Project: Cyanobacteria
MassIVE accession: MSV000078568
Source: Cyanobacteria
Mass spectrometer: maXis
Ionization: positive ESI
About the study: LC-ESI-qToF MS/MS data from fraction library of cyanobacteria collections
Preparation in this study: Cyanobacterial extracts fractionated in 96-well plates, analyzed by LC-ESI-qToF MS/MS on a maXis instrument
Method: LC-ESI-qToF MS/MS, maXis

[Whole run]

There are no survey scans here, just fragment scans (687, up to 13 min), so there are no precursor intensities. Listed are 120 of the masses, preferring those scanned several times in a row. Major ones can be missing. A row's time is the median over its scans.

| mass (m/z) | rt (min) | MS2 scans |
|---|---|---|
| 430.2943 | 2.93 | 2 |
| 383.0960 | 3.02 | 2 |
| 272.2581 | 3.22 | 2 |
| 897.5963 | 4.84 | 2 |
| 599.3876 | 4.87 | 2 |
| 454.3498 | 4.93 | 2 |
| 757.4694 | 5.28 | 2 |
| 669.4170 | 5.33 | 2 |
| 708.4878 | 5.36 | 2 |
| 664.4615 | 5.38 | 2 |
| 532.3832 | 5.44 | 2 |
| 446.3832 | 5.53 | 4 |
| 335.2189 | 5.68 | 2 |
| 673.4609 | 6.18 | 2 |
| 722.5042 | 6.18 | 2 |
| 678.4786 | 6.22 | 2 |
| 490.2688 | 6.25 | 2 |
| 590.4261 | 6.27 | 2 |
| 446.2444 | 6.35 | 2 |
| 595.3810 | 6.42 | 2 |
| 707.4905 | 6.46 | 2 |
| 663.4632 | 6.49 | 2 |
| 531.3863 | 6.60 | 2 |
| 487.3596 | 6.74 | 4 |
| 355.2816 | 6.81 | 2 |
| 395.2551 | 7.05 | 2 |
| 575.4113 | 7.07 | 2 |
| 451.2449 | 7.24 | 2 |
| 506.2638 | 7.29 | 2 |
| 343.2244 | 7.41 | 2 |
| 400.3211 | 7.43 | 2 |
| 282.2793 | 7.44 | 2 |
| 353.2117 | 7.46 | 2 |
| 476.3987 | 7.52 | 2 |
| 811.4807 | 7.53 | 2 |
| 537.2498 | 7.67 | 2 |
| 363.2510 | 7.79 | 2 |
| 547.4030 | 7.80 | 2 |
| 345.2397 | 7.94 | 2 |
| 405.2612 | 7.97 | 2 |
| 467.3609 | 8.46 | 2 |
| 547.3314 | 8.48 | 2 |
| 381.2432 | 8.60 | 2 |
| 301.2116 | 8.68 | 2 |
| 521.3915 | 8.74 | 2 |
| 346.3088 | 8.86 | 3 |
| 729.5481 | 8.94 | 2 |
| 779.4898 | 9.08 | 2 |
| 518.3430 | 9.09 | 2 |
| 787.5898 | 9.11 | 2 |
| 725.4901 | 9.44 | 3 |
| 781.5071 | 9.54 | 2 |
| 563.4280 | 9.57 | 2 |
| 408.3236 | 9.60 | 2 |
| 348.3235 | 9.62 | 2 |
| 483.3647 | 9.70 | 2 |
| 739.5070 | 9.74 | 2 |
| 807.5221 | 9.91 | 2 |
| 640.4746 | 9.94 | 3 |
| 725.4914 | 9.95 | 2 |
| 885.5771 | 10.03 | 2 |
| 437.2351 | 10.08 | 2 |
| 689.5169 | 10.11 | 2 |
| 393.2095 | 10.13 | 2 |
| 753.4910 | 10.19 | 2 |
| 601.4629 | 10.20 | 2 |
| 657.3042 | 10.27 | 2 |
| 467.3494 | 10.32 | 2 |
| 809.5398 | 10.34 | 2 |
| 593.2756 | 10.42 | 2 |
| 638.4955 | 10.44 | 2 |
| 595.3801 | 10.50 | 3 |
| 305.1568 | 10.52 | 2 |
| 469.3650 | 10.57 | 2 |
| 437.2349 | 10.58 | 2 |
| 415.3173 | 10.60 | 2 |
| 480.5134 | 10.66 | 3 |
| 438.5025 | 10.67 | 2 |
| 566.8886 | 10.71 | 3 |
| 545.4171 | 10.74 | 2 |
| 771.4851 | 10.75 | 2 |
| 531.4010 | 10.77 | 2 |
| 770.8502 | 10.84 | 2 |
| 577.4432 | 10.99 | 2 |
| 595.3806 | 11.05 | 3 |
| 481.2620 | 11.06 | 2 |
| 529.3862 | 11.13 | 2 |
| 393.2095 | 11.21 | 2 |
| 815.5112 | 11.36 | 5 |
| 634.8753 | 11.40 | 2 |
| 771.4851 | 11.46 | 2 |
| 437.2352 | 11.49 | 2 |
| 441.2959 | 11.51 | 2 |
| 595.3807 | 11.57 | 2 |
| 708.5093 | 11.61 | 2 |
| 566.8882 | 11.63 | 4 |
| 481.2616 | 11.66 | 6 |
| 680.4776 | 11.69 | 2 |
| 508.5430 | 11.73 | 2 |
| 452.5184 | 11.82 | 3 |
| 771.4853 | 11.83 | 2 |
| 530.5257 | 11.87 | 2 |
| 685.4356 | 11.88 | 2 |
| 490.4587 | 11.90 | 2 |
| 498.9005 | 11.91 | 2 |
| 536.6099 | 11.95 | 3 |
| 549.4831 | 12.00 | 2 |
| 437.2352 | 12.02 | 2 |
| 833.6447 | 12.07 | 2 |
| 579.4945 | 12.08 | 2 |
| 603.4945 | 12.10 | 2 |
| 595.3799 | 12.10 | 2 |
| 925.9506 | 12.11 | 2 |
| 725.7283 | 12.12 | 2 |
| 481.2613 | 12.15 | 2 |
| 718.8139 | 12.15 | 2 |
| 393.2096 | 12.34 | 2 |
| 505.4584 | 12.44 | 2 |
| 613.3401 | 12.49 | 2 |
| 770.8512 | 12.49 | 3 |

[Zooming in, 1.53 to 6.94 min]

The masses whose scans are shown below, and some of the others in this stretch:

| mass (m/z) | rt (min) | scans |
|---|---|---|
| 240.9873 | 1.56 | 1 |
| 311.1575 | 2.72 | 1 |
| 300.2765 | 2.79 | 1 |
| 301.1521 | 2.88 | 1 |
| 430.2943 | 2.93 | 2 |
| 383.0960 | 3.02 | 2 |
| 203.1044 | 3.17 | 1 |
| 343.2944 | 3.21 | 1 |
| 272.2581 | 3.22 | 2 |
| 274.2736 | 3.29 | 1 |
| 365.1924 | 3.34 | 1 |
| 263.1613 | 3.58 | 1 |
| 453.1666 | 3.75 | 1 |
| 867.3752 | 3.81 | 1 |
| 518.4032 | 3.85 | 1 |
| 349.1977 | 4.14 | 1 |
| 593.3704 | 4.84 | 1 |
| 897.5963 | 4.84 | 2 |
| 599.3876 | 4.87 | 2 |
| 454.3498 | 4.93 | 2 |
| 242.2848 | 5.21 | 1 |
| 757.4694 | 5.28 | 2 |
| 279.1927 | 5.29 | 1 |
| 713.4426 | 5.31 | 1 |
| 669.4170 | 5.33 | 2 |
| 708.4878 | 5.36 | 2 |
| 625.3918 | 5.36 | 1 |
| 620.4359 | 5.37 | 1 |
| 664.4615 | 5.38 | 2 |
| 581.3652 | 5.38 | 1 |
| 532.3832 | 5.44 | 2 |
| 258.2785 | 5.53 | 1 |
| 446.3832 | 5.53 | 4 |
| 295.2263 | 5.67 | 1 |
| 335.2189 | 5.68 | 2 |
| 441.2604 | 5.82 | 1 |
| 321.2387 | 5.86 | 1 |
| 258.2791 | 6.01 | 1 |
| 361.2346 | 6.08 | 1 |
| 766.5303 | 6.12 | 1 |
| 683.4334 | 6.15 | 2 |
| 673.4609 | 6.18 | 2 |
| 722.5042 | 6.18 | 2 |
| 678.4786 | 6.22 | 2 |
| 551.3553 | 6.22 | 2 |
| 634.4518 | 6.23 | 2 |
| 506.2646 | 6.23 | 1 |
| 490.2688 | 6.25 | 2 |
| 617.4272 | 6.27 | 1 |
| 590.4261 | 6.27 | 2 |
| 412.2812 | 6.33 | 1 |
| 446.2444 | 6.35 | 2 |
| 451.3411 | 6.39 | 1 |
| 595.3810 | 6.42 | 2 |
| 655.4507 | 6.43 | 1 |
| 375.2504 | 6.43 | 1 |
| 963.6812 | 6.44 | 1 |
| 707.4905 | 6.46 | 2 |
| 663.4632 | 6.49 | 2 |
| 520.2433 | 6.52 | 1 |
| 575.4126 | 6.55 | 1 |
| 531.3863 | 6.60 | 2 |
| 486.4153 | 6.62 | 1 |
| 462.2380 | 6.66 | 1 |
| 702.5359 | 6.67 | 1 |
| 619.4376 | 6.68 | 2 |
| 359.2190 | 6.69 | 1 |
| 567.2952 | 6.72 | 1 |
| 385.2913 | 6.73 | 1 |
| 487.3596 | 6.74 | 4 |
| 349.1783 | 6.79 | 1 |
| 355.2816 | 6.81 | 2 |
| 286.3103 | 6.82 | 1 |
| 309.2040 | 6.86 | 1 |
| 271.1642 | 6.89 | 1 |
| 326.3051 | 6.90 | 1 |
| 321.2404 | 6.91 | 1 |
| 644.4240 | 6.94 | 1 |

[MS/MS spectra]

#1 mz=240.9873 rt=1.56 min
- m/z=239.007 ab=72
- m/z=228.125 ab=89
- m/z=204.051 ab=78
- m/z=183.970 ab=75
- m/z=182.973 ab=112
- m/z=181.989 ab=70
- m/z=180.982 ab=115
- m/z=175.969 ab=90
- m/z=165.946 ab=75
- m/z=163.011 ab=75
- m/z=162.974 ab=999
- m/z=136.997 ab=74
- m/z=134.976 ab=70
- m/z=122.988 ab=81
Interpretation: Likely inorganic or metal-containing ion. A better scan would help confirm this. Confidence 0.78.

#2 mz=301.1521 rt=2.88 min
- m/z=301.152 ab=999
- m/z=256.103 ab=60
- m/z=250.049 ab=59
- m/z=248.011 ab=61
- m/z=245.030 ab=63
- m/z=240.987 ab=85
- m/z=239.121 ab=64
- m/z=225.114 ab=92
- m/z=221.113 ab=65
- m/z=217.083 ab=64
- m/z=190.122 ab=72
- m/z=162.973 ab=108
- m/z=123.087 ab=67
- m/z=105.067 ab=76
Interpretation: Ion formula probably C15H22N2NaO3+.

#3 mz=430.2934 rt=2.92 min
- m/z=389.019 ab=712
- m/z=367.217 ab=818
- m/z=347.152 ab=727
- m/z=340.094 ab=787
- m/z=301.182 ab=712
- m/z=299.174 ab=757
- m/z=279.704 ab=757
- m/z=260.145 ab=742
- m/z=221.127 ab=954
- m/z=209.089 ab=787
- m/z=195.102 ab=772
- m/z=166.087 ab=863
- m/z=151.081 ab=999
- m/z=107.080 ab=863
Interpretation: Ion formula probably C26H40NO4+. A better scan would help confirm this. Much of the strong signal is not assigned to this ion.

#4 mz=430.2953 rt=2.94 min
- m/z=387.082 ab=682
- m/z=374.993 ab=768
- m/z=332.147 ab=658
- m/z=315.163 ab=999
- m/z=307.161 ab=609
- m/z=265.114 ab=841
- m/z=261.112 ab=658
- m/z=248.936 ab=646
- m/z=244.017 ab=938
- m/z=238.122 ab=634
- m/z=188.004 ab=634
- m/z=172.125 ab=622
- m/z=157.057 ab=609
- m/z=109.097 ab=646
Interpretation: Ion formula probably C26H40NO4+. A better scan would help confirm this. Much of the strong signal is not assigned to this ion.

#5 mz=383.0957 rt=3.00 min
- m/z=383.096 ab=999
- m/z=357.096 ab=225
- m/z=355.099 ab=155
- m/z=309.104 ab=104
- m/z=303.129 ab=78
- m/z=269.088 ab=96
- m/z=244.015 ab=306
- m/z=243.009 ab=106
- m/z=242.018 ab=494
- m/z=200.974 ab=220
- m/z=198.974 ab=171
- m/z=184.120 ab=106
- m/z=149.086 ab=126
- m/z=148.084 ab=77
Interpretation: The ion is C17H24BrN2O3+. A better scan would help confirm this.

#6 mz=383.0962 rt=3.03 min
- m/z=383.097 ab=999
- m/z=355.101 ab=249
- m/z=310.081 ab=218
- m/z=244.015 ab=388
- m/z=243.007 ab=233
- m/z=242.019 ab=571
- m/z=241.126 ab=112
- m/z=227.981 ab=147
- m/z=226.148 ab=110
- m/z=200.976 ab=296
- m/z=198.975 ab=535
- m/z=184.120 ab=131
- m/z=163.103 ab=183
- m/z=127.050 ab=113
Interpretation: Likely formula C17H23BrN2O3 ([M+H]+, ion C17H24BrN2O3+). Confidence 0.91. Likely class: Carboxylic acids and derivatives.

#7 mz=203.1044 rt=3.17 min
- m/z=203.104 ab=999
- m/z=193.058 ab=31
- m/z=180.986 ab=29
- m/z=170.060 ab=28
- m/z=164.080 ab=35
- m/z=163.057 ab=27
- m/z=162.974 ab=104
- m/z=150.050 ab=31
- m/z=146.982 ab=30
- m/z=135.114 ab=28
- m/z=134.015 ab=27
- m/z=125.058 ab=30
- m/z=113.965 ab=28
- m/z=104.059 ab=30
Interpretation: The ion is C11H16NaO2+. This ion alone may not settle the call.

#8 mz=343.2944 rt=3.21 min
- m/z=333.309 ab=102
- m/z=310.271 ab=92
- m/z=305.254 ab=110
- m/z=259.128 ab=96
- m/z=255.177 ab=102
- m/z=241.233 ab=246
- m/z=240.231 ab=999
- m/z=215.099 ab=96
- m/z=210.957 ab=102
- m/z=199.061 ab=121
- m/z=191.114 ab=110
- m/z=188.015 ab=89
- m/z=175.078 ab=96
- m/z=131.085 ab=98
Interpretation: Ion formula probably C19H39N2O3+. Confidence 0.90.

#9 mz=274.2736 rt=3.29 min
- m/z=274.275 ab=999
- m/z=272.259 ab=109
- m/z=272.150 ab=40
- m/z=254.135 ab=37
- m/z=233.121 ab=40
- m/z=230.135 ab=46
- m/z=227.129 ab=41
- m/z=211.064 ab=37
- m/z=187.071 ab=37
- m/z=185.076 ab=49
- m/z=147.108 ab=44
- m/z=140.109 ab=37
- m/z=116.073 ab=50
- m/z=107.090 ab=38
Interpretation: Ion formula probably C16H36NO2+.

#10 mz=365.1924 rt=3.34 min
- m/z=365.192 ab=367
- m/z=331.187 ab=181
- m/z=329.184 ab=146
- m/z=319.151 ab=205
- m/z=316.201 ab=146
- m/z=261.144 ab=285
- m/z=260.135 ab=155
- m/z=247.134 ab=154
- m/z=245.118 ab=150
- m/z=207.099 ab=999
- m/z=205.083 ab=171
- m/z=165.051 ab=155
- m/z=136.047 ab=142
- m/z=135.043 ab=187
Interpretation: Likely formula C18H30O6 ([M+Na]+, ion C18H30NaO6+). A better scan would help confirm this. Confidence 0.82.

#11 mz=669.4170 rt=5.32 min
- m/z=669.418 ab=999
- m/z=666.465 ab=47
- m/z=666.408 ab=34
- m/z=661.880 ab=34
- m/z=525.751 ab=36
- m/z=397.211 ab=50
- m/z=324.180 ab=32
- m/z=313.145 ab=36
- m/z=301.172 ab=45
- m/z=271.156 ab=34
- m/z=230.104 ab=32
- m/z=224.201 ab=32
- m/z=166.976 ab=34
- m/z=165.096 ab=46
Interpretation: Ion formula probably C34H62NaO11+. This ion alone may not settle the call.

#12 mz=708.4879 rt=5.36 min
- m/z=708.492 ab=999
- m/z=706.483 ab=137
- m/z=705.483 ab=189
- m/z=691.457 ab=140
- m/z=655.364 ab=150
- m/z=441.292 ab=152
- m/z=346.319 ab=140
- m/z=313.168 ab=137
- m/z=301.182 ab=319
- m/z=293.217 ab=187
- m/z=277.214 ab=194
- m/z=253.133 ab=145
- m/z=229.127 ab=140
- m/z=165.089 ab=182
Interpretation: Ion formula probably C36H70NO12+. This spectrum alone may not be enough to confirm it. Confidence 0.57.

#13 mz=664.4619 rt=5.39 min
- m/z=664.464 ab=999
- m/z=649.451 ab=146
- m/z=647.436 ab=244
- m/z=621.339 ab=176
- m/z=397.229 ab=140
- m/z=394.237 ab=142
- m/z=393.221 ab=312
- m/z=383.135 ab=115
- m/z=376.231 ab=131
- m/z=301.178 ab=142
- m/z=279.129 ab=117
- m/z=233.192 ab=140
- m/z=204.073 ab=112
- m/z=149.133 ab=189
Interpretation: Ion formula probably C34H66NO11+. This ion alone may not settle the call.

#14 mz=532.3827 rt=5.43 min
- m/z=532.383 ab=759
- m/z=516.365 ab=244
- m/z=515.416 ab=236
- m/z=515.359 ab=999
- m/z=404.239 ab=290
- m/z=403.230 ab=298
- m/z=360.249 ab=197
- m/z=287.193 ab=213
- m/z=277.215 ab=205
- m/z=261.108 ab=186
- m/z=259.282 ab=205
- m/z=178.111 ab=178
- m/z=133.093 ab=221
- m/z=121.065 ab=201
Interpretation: The ion is C28H54NO8+. A better scan would help confirm this.

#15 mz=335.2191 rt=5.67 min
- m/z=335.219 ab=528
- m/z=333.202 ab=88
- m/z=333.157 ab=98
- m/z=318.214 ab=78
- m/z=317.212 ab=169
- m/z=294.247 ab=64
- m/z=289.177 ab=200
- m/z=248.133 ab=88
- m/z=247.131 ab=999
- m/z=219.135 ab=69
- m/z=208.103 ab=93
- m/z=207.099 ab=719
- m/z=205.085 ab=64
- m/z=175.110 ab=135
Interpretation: Likely formula C18H32O4 ([M+Na]+, ion C18H32NaO4+). A better scan would help confirm this. Confidence 0.88.

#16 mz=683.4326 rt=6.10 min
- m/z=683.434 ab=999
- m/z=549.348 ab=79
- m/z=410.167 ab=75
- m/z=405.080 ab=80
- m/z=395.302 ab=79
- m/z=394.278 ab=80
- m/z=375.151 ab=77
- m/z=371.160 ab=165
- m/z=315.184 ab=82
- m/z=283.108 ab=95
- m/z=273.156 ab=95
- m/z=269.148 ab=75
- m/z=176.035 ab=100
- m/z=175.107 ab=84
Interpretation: Ion formula probably C35H64NaO11+. This ion alone may not settle the call.

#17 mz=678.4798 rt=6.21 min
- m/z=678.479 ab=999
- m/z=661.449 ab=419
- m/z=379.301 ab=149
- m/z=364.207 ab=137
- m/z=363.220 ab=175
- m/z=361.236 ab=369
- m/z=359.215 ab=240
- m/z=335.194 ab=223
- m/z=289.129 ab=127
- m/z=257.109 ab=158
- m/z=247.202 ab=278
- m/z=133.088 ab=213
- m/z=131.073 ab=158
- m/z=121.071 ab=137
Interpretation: Ion formula probably C35H68NO11+. A better scan would help confirm this. Confidence 0.73.

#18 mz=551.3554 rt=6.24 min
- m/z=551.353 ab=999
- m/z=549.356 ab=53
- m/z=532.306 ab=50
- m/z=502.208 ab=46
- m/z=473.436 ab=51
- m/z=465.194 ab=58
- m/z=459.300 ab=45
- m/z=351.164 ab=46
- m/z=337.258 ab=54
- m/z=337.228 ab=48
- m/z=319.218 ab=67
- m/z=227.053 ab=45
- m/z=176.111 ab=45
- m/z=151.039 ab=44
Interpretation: Ion formula probably C29H52NaO8+. This ion alone may not settle the call.

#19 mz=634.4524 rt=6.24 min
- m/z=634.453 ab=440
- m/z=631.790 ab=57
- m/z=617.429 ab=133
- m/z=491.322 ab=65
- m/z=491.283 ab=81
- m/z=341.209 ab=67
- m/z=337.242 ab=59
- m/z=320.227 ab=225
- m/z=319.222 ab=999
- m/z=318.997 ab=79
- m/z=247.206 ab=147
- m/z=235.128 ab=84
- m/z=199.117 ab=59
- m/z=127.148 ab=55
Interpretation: Ion formula probably C33H64NO10+. A better scan would help confirm this. Much of the strong signal is not assigned to this ion.

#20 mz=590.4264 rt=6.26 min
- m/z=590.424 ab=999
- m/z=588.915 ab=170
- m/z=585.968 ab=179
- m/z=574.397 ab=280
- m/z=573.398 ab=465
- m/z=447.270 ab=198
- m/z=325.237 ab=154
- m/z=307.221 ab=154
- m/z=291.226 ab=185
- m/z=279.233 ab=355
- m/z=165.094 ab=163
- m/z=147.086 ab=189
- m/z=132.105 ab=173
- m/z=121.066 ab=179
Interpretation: Ion formula probably C31H60NO9+. A better scan would help confirm this.

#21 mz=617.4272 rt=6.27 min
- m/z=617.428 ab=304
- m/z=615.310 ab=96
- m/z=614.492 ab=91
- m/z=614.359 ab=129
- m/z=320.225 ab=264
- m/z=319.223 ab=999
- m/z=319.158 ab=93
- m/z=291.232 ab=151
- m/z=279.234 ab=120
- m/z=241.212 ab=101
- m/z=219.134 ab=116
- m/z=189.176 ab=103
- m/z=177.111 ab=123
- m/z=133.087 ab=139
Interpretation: Tentatively Nonoxynol-9, CCCCCCCCCc1ccc(OCCOCCOCCOCCOCCOCCOCCOCCOCCO)cc1 or a related isomer (C33H60O10, [M+H]+). Confidence 0.52.
Ranked candidates for C33H60O10 [M+H]+: Nonoxynol-9, CCCCCCCCCc1ccc(OCCOCCOCCOCCOCCOCCOCCOCCOCCO)cc1 (0.32); something else (0.68)

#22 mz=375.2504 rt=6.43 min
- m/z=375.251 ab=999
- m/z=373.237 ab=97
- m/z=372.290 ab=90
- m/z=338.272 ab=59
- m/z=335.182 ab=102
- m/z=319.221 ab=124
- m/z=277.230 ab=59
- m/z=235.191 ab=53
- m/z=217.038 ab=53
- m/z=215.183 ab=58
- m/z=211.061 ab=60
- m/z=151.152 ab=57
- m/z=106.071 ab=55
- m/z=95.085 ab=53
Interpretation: Ion formula probably C21H36NaO4+. This ion alone may not settle the call.

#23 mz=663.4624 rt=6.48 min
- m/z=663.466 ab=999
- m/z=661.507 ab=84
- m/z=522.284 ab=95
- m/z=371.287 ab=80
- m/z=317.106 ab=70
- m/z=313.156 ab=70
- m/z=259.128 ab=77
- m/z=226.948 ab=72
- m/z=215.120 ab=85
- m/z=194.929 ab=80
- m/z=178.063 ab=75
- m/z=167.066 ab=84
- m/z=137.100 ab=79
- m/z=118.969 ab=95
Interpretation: Ion formula probably C33H68NaO11+. This ion alone may not settle the call.

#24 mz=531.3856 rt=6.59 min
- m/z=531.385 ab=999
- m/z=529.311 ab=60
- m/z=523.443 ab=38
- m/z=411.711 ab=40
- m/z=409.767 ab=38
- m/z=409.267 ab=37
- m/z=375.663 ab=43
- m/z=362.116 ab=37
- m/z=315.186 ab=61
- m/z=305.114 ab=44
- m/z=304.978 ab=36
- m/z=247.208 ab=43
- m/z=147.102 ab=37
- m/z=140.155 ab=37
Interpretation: Ion formula probably C27H56NaO8+. This ion alone may not settle the call.

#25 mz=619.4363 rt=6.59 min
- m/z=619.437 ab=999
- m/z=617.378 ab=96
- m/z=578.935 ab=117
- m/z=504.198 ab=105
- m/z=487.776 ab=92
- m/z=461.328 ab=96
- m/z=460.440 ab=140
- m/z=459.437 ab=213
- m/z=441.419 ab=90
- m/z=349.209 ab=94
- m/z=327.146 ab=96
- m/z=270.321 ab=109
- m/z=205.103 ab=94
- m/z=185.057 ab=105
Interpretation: Ion formula probably C31H64NaO10+. This ion alone may not settle the call.

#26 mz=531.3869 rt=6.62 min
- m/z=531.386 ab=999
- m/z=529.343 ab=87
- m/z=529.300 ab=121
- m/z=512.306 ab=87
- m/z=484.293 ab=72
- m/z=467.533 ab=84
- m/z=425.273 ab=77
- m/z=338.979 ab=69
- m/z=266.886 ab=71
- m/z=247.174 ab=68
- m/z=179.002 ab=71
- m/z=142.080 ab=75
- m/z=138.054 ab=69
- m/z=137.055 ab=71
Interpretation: Ion formula probably C27H56NaO8+. This ion alone may not settle the call.

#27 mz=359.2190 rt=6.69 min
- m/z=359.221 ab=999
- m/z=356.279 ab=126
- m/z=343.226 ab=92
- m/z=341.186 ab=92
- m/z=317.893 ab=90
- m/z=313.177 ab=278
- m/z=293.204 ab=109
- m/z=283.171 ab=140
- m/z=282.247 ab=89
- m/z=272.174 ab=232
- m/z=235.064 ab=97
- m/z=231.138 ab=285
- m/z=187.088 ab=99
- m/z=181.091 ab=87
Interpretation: Ion formula probably C20H32NaO4+. A better scan would help confirm this.

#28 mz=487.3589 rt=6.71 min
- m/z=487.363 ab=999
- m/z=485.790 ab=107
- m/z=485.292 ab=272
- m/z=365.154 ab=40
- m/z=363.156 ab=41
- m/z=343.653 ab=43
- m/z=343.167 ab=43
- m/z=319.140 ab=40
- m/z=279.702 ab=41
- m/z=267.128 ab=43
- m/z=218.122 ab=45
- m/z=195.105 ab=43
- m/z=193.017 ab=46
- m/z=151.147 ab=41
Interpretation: Ion formula probably C25H52NaO7+. This ion alone may not settle the call.

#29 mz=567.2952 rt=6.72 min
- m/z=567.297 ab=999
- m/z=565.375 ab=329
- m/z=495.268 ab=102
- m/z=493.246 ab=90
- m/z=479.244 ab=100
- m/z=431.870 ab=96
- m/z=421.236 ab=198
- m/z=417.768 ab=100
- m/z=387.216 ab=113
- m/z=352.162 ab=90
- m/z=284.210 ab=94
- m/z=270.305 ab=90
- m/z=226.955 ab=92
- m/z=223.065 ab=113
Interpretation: The ion is C34H39N4O4+. A better scan would help confirm this.

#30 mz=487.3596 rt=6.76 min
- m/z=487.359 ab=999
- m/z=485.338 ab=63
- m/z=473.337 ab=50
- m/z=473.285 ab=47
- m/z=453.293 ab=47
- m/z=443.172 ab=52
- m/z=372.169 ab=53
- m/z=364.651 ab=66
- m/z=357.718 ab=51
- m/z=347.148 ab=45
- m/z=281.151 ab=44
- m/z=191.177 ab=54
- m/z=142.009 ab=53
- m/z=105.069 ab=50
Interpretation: Ion formula probably C25H52NaO7+. This ion alone may not settle the call.

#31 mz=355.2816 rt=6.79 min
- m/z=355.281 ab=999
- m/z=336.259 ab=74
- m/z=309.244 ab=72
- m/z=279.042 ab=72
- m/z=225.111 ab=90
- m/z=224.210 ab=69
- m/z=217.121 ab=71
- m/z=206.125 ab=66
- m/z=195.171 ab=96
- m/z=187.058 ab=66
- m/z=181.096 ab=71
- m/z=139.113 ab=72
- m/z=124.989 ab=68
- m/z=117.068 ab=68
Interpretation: Ion formula probably C19H40NaO4+. This ion alone may not settle the call.

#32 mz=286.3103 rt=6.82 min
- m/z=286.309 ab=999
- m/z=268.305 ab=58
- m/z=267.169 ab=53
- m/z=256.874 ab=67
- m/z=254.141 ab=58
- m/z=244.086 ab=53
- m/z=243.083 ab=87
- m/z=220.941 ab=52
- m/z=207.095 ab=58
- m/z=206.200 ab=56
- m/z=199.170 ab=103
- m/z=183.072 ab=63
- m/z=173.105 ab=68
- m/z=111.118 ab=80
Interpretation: Ion formula probably C18H40NO+. A better scan would help confirm this.

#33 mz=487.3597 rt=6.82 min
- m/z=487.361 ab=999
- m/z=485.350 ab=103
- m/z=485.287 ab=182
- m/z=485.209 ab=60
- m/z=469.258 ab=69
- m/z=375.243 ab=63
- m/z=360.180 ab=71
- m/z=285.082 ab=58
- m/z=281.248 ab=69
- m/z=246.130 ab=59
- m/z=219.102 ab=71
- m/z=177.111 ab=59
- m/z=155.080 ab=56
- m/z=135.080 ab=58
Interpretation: The ion is C25H52NaO7+. This ion alone may not settle the call.

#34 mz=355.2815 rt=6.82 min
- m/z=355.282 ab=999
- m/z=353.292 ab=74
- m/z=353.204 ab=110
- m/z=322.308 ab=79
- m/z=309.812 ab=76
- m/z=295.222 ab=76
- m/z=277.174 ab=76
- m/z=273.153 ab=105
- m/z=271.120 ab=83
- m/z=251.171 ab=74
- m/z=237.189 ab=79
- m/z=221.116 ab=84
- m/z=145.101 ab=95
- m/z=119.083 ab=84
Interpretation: Ion formula probably C19H40NaO4+. This ion alone may not settle the call.

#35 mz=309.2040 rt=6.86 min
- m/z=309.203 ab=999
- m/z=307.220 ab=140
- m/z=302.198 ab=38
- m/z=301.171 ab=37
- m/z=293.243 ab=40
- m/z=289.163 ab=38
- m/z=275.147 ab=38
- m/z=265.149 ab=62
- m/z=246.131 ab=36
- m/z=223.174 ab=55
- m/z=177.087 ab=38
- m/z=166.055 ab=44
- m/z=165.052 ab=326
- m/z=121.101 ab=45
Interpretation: The ion is C16H30NaO4+. A better scan would help confirm this.

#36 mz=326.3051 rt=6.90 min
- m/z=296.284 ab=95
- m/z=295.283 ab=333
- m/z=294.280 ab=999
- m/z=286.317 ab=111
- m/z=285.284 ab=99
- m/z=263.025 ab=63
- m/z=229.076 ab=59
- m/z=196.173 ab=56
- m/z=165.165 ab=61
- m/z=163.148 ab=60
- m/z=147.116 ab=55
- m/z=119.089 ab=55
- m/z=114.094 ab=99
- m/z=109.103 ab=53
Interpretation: The ion is C20H40NO2+. Confidence 0.94.

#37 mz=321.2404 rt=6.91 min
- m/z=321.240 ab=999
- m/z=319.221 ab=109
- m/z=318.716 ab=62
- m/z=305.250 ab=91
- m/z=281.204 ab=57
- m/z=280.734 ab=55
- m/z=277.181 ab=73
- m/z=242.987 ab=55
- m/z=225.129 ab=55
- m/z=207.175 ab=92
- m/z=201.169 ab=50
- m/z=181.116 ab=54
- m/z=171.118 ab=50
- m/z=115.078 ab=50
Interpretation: Ion formula probably C20H33O3+. A better scan would help confirm this.

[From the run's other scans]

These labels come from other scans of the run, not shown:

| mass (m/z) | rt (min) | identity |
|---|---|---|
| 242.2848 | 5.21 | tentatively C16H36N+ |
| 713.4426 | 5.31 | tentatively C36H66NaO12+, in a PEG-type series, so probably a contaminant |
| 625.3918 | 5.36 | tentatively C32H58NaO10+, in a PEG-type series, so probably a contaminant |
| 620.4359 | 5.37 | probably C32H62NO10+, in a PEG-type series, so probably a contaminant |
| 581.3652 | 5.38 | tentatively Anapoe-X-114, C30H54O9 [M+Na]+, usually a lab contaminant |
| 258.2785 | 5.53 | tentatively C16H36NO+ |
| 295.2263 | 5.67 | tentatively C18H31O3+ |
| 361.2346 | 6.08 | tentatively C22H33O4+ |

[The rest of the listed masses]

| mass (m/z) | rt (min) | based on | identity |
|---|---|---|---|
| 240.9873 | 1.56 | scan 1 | probably an inorganic or metal-containing ion |
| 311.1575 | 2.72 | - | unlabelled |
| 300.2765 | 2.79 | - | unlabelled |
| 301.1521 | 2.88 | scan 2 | tentatively C15H22N2NaO3+ |
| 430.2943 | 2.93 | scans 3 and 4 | tentatively C26H40NO4+ (the spectrum may be mixed) |
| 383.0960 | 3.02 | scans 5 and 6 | probably C17H23BrN2O3 [M+H]+ |
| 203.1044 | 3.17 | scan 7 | probably C11H16NaO2+ |
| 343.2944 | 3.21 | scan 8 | tentatively C19H39N2O3+ |
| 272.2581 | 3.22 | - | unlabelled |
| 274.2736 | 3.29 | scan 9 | tentatively C16H36NO2+ |
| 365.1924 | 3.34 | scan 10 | probably C18H30O6 [M+Na]+ |
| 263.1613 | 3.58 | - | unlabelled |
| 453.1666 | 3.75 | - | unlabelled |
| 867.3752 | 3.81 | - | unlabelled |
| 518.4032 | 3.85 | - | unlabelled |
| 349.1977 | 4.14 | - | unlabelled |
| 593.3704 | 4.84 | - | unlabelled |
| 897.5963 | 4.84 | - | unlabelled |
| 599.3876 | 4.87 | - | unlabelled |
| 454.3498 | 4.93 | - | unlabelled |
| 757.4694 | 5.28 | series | likely a PEG-type polymer or detergent, one of a series 44.026 Da apart in neutral mass |
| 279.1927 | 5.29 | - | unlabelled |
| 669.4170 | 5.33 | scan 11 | tentatively C34H62NaO11+, in a PEG-type series, so probably a contaminant |
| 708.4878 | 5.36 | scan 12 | tentatively C36H70NO12+, in a PEG-type series, so probably a contaminant |
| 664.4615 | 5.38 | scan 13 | tentatively C34H66NO11+, in a PEG-type series, so probably a contaminant |
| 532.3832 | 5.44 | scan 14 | probably C28H54NO8+, in a PEG-type series, so probably a contaminant |
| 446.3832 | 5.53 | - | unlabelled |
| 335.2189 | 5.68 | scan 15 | probably C18H32O4 [M+Na]+ |
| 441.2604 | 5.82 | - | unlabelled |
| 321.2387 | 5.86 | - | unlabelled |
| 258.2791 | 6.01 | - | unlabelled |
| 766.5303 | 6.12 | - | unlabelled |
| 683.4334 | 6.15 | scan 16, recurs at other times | tentatively C35H64NaO11+ (perhaps background, or a peak's tail) |
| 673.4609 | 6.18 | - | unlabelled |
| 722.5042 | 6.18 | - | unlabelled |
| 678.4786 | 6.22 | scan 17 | tentatively C35H68NO11+ |
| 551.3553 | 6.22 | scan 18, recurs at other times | tentatively C29H52NaO8+ (perhaps background, or a peak's tail) |
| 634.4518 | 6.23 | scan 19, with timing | probably [M+NH4]+ of the molecule that gives 617.4272 (tentatively Nonoxynol-9 or an isomer), usually a lab contaminant |
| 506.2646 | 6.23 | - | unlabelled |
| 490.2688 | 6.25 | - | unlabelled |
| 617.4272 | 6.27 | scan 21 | tentatively Nonoxynol-9 or an isomer, C33H60O10 [M+H]+, usually a lab contaminant |
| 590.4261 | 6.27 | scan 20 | tentatively C31H60NO9+ |
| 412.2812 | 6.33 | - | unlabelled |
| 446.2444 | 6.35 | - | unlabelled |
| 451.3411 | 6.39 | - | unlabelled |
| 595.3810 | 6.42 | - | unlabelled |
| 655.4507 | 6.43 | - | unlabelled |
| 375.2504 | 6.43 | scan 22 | tentatively C21H36NaO4+ |
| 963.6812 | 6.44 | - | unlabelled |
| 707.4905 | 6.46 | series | likely a PEG-type polymer or detergent, one of a series 44.026 Da apart in neutral mass |
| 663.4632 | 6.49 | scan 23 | tentatively C33H68NaO11+, in a PEG-type series, so probably a contaminant |
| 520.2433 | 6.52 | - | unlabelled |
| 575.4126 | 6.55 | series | likely a PEG-type polymer or detergent, one of a series 44.026 Da apart in neutral mass |
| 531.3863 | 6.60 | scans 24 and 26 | tentatively C27H56NaO8+, in a PEG-type series, so probably a contaminant |
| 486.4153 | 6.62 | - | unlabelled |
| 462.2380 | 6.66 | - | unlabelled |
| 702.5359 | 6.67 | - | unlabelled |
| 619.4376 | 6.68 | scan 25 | tentatively C31H64NaO10+, in a PEG-type series, so probably a contaminant |
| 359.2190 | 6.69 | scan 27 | tentatively C20H32NaO4+ |
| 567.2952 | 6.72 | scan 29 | probably C34H39N4O4+ |
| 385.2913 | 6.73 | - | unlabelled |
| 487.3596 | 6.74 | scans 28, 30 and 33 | tentatively C25H52NaO7+, in a PEG-type series, so probably a contaminant |
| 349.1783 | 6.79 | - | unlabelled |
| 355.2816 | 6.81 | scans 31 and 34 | tentatively C19H40NaO4+ |
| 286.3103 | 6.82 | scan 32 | tentatively C18H40NO+ |
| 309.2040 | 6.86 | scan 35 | probably C16H30NaO4+ |
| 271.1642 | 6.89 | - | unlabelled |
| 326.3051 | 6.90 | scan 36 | C20H40NO2+ |
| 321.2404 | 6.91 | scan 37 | tentatively C20H33O3+ |
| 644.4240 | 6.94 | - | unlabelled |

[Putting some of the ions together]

- At 6.27 min, 2 masses probably come from one molecule, tentatively Nonoxynol-9 or an isomer (C33H60O10), usually a lab contaminant: 617.4272 [M+H]+ and 634.4518 [M+NH4]+.